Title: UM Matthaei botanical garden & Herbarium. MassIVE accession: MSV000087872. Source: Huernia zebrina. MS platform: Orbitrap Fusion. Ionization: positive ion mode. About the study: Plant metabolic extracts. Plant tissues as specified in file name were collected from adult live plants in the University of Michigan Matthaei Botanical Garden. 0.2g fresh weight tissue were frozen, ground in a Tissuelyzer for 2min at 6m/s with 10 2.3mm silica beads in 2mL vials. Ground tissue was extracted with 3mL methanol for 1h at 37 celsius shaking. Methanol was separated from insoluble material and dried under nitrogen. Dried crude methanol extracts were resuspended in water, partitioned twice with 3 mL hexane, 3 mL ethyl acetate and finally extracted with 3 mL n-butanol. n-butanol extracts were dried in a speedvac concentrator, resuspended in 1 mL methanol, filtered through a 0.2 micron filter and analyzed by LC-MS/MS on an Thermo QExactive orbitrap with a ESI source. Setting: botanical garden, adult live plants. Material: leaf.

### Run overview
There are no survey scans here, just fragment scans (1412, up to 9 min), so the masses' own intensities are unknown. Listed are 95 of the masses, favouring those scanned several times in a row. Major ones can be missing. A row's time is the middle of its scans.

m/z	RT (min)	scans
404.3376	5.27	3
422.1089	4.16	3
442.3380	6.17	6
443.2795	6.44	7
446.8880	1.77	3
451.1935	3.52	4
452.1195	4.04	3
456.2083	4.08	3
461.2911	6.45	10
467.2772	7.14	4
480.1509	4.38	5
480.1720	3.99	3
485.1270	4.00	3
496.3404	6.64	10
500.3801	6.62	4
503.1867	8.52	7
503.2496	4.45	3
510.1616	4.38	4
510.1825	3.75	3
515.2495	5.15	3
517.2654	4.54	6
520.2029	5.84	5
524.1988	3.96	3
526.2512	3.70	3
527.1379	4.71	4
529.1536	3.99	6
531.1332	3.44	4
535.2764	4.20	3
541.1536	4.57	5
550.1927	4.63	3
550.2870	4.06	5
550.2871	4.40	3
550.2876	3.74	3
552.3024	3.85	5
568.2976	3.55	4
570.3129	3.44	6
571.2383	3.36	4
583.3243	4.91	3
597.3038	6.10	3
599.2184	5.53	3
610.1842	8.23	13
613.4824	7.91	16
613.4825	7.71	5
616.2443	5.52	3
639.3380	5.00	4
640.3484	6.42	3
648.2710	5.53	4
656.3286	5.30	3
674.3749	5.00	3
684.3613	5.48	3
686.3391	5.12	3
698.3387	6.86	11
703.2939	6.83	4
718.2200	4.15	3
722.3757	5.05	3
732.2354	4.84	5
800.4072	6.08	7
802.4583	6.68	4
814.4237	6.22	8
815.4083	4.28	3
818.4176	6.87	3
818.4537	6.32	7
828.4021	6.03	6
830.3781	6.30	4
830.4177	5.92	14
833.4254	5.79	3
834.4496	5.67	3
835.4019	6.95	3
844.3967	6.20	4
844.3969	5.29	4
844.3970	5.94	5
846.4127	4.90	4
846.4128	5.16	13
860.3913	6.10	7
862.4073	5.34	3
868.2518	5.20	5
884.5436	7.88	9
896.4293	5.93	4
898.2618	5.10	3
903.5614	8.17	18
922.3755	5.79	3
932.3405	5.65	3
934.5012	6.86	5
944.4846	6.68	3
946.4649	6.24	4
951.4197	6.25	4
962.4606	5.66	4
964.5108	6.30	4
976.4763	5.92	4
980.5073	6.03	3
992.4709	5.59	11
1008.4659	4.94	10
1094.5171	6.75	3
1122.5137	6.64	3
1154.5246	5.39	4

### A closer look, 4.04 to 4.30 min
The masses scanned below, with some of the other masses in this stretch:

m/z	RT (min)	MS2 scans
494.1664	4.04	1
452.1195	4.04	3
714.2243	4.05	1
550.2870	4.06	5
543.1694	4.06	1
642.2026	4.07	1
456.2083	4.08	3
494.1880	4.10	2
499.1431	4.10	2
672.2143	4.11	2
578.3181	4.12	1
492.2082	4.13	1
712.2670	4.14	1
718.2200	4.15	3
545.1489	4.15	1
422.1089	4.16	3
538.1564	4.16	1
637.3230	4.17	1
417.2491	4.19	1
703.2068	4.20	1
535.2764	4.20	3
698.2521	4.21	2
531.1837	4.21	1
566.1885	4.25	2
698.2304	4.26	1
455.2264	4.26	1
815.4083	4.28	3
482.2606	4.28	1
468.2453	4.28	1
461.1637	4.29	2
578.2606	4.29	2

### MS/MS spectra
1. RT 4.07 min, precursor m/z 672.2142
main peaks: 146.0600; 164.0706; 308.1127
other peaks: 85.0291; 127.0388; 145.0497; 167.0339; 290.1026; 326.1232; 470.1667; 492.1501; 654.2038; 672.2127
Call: Tentative composition C29H38NO17+. Estimated probability 0.67.
Assigned peaks:
672.2127 precursor
654.2038 C29H36NO16+ loss of H2O
492.1501 C23H26NO11+ loss of C6H12O6
470.1667 C21H28NO11+
326.1232 C15H20NO7+
308.1127 C15H18NO6+
290.1026 C15H16NO5+
167.0339 C8H7O4+
164.0706 C9H10NO2+
146.0600 C9H8NO+
85.0291 C4H5O2+

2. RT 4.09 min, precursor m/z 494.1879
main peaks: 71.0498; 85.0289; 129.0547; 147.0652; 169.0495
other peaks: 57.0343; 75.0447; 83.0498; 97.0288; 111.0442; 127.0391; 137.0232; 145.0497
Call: Tentatively COc1cc(C(=O)O)ccc1OC1OC(CO)C(O)C(O)C1OC1OC(C)C(O)C(O)C1O or a related isomer (C20H28O13, [M+NH4]+). Estimated probability 0.52. Likely class: Tannins.
Assigned peaks:
169.0495 C8H9O4+
147.0652 C6H11O4+
137.0232 C7H5O3+
129.0547 C6H9O3+
111.0442 C6H7O2+
85.0289 C4H5O2+
83.0498 C5H7O+
75.0447 C3H7O2+
71.0498 C4H7O+

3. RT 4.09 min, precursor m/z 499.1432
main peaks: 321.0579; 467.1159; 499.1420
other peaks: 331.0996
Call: Comes out with scan 2, and together they fit one molecule, C20H28O13, as [M+NH4]+ there and [M+Na]+ here. The ion is then C20H28NaO13+.
Assigned peaks:
499.1420 precursor
467.1159 C19H24NaO12+ loss of CH4O
331.0996 C12H20NaO9+ loss of C8H8O4
321.0579 C13H14NaO8+ loss of C7H14O5

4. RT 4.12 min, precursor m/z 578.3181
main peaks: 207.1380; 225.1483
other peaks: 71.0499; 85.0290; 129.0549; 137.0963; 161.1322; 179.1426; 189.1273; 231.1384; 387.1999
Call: Likely formula C27H44O12 ([M+NH4]+, ion C27H48NO12+). This scan alone may not settle the call. Estimated probability 0.77.
Assigned peaks:
231.1384 C15H19O2+
225.1483 C13H21O3+
207.1380 C13H19O2+
189.1273 C13H17O+
179.1426 C12H19O+
161.1322 C12H17+
137.0963 C9H13O+
129.0549 C6H9O3+
85.0290 C4H5O2+

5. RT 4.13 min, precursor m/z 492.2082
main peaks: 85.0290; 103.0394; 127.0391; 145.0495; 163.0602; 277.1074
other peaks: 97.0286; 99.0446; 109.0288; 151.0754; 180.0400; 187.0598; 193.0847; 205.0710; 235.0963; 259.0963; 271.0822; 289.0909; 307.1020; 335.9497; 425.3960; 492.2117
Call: Likely formula C21H30O12 ([M+NH4]+, ion C21H34NO12+). Estimated probability 0.99.
Assigned peaks:
492.2117 precursor
307.1020 C12H19O9+ loss of C9H15NO3
289.0909 C12H17O8+
271.0822 C12H15O7+
259.0963 C15H15O4+
235.0963 C13H15O4+
205.0710 C8H13O6+
187.0598 C8H11O5+
163.0602 C6H11O5+
151.0754 C9H11O2+
109.0288 C6H5O2+
103.0394 C4H7O3+
97.0286 C5H5O2+
85.0290 C4H5O2+

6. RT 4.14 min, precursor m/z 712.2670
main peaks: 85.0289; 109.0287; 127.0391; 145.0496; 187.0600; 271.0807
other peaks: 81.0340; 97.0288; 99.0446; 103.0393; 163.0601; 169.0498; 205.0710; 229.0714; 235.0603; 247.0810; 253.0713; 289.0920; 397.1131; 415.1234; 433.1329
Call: Tentative composition C29H46NO19+. Estimated probability 0.68.
Assigned peaks:
433.1329 C18H25O12+
415.1234 C18H23O11+
397.1131 C18H21O10+
289.0920 C12H17O8+
271.0807 C12H15O7+
253.0713 C12H13O6+
235.0603 C12H11O5+
229.0714 C10H13O6+
205.0710 C8H13O6+
187.0600 C8H11O5+
169.0498 C8H9O4+
163.0601 C6H11O5+
109.0287 C6H5O2+
103.0393 C4H7O3+
99.0446 C5H7O2+
97.0288 C5H5O2+
85.0289 C4H5O2+
81.0340 C5H5O+

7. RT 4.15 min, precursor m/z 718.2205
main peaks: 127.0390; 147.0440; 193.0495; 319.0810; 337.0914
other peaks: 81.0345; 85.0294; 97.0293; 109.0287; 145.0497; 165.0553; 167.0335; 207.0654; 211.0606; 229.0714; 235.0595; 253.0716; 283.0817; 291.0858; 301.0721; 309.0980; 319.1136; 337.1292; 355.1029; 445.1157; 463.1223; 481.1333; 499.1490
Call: Likely formula C30H36O19 ([M+NH4]+, ion C30H40NO19+). Estimated probability 0.92.
Assigned peaks:
499.1490 C15H31O18+
481.1333 C22H25O12+
463.1223 C22H23O11+
445.1157 C22H21O10+
355.1029 C16H19O9+
337.0914 C16H17O8+
319.0810 C16H15O7+
309.0980 C15H17O7+
291.0858 C15H15O6+
253.0716 C12H13O6+
235.0595 C12H11O5+
229.0714 C10H13O6+
211.0606 C10H11O5+
193.0495 C10H9O4+
167.0335 C8H7O4+
165.0553 C9H9O3+
147.0440 C9H7O2+
109.0287 C6H5O2+
97.0293 C5H5O2+
85.0294 C4H5O2+
81.0345 C5H5O+

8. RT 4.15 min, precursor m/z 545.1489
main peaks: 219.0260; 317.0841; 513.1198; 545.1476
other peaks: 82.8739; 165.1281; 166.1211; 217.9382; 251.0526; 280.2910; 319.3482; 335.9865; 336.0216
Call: Tentative composition C21H30NaO15+. Estimated probability 0.81.
Assigned peaks:
545.1476 precursor
513.1198 C20H26NaO14+ loss of CH4O
317.0841 C11H18NaO9+
251.0526 C10H12NaO6+
219.0260 C9H8NaO5+

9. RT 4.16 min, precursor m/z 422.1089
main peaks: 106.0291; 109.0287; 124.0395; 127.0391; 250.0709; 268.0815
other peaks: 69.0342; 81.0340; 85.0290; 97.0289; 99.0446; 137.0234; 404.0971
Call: Ion formula C19H20NO10+; adduct and structure open. Estimated probability 1.00.
Assigned peaks:
404.0971 C19H18NO9+ loss of H2O
268.0815 C12H14NO6+ loss of C7H6O4
250.0709 C12H12NO5+ loss of C7H8O5
137.0234 C7H5O3+
124.0395 C6H6NO2+
109.0287 C6H5O2+
106.0291 C6H4NO+
99.0446 C5H7O2+
97.0289 C5H5O2+
85.0290 C4H5O2+
81.0340 C5H5O+
69.0342 C4H5O+

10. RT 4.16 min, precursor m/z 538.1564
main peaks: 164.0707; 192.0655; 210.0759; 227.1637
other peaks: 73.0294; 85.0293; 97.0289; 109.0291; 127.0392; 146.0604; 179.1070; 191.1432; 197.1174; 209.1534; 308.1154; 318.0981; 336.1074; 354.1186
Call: Candidate ion formulas, none certain: C24H28NO13+ 0.88. Top candidate: [M+NH4]+ of C24H24O13. Under C24H28NO13+: assigned ions: 336.1074 C16H18NO7+, 318.0981 C16H16NO6+, 210.0759 C10H12NO4+, 209.1534 C13H21O2+, 197.1174 C11H17O3+, 192.0655 C10H10NO3+, 191.1432 C13H19O+, 164.0707 C9H10NO2+, 109.0291 C6H5O2+, 97.0289 C5H5O2+, 73.0294 C3H5O2+. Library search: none.

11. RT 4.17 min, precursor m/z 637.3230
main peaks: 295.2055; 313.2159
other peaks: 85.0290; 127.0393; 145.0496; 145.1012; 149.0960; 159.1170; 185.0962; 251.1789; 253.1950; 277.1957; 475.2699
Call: Tentative composition C33H49O12+. Estimated probability 0.84.
Assigned peaks:
475.2699 C27H39O7+ loss of C6H10O5
313.2159 C21H29O2+
295.2055 C21H27O+
277.1957 C21H25+
253.1950 C19H25+
251.1789 C19H23+
159.1170 C12H15+
85.0290 C4H5O2+

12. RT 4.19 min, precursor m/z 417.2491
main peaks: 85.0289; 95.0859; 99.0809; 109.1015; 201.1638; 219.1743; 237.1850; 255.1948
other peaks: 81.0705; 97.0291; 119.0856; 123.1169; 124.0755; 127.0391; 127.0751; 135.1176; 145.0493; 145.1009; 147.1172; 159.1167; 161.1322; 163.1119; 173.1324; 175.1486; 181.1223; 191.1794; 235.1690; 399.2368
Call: Likely formula C21H36O8 ([M+H]+, ion C21H37O8+). Estimated probability 0.80.
Assigned peaks:
399.2368 C21H35O7+ loss of H2O
255.1948 C15H27O3+ loss of C6H10O5
237.1850 C15H25O2+ loss of C6H12O6
235.1690 C15H23O2+ loss of C6H14O6
219.1743 C15H23O+ loss of C6H14O7
201.1638 C15H21+
191.1794 C14H23+
181.1223 C11H17O2+
175.1486 C13H19+
173.1324 C13H17+
163.1119 C11H15O+
161.1322 C12H17+
159.1167 C12H15+
147.1172 C11H15+
145.1009 C11H13+
135.1176 C10H15+
127.0751 C7H11O2+
123.1169 C9H15+
119.0856 C9H11+
109.1015 C8H13+
99.0809 C6H11O+
97.0291 C5H5O2+
95.0859 C7H11+
85.0289 C4H5O2+
81.0705 C6H9+

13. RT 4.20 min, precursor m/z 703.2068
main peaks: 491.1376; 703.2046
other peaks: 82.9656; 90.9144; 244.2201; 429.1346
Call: Tentative composition C28H40NaO19+. Estimated probability 0.51.

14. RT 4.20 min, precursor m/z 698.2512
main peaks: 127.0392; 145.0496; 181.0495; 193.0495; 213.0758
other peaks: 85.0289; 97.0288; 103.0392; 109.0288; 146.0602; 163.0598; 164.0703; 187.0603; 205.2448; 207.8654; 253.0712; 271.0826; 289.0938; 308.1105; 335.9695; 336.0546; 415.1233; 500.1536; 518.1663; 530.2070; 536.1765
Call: Likely formula C28H40O19 ([M+NH4]+, ion C28H44NO19+). Estimated probability 0.93.
Assigned peaks:
536.1765 C25H30NO12+
518.1663 C25H28NO11+
415.1233 C18H23O11+
271.0826 C12H15O7+
253.0712 C12H13O6+
213.0758 C10H13O5+
193.0495 C10H9O4+
187.0603 C8H11O5+
181.0495 C9H9O4+
164.0703 C9H10NO2+
163.0598 C6H11O5+
109.0288 C6H5O2+
103.0392 C4H7O3+
97.0288 C5H5O2+
85.0289 C4H5O2+

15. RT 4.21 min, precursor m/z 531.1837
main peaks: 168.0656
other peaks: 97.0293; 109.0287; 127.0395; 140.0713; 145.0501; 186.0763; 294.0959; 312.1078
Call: Low-mass fragments fit 140.0713 C7H10NO2+, 109.0287 C6H5O2+. Candidate ion formulas, none certain: C22H31N2O13+ 0.08. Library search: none.

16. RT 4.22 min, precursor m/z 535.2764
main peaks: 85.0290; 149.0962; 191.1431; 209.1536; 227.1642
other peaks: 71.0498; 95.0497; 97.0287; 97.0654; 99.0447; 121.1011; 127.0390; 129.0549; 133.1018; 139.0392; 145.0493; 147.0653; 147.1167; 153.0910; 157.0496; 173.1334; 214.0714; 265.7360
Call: Ion formula C25H43O12+; adduct and structure open. Estimated probability 1.00. Likely class: Fatty Acyls.
Assigned peaks:
227.1642 C13H23O3+
209.1536 C13H21O2+
191.1431 C13H19O+
153.0910 C9H13O2+
149.0962 C10H13O+
147.1167 C11H15+
147.0653 C6H11O4+
139.0392 C7H7O3+
133.1018 C10H13+
129.0549 C6H9O3+
99.0447 C5H7O2+
97.0654 C6H9O+
97.0287 C5H5O2+
85.0290 C4H5O2+
71.0498 C4H7O+

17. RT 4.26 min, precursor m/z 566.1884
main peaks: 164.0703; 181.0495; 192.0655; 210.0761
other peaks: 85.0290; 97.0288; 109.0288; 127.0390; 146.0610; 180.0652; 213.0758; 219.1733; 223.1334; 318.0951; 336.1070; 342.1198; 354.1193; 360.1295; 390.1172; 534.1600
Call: Tentative composition C26H32NO13+. Estimated probability 0.51.
Assigned peaks:
534.1600 C25H28NO12+ loss of CH4O
390.1172 C19H20NO8+ loss of C7H12O5
360.1295 C15H22NO9+
342.1198 C15H20NO8+
336.1070 C16H18NO7+
213.0758 C10H13O5+
210.0761 C10H12NO4+
192.0655 C10H10NO3+
181.0495 C9H9O4+
180.0652 C9H10NO3+
164.0703 C9H10NO2+
109.0288 C6H5O2+
97.0288 C5H5O2+
85.0290 C4H5O2+

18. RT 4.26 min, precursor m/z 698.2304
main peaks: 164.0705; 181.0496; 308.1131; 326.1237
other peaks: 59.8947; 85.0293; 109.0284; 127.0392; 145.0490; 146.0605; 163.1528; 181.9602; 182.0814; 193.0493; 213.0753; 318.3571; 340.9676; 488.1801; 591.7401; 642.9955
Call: Tentative composition C31H40NO17+. Estimated probability 0.74.
Assigned peaks:
326.1237 C15H20NO7+
308.1131 C15H18NO6+
213.0753 C10H13O5+
193.0493 C10H9O4+
182.0814 C9H12NO3+
181.0496 C9H9O4+
164.0705 C9H10NO2+
109.0284 C6H5O2+
85.0293 C4H5O2+

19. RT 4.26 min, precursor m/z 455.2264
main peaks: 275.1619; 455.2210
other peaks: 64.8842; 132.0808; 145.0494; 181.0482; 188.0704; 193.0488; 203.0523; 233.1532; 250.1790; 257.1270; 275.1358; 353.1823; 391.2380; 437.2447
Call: Mass differences fit C6H12O6 to 275.1619. Low-mass fragments fit 132.0808 C9H10N+. No formula scored well. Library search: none.

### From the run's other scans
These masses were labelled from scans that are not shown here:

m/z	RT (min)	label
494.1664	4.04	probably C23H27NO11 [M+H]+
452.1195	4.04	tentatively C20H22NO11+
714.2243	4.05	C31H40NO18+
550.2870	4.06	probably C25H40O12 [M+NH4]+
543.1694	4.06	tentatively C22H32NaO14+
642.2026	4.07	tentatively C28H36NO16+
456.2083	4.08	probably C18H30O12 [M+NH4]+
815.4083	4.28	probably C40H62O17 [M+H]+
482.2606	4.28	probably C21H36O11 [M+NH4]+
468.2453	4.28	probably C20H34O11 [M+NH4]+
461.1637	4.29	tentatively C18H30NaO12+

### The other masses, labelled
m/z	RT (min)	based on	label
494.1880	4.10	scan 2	tentatively COc1cc(C(=O)O)ccc1OC1OC(CO)C(O)C(O)C1OC1OC(C)C(O)C(O)C1O or an isomer, C20H28O13 [M+NH4]+
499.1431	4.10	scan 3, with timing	probably [M+Na]+ of the molecule that gives 494.1880 (C20H28O13)
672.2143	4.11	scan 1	tentatively C29H38NO17+
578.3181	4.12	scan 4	probably C27H44O12 [M+NH4]+
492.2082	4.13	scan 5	probably C21H30O12 [M+NH4]+
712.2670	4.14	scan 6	tentatively C29H46NO19+
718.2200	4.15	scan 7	probably C30H36O19 [M+NH4]+
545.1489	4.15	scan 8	tentatively C21H30NaO15+
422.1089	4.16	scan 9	C19H20NO10+
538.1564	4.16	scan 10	not assigned
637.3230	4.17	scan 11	tentatively C33H49O12+
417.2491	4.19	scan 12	probably C21H36O8 [M+H]+
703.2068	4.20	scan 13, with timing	probably [M+Na]+ of the molecule that gives 698.2521 (C28H40O19)
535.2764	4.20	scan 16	C25H43O12+
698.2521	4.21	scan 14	probably C28H40O19 [M+NH4]+
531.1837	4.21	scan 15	not assigned
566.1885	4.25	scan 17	tentatively C26H32NO13+
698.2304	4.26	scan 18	tentatively C31H40NO17+
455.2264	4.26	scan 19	not assigned
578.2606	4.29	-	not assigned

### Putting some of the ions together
- At 4.10 min, 2 masses probably come from one molecule, tentatively COc1cc(C(=O)O)ccc1OC1OC(CO)C(O)C(O)C1OC1OC(C)C(O)C(O)C1O or an isomer (C20H28O13): 494.1880 [M+NH4]+ and 499.1431 [M+Na]+.
- At 4.21 min, 2 masses probably come from one molecule, C28H40O19: 698.2521 [M+NH4]+ and 703.2068 [M+Na]+.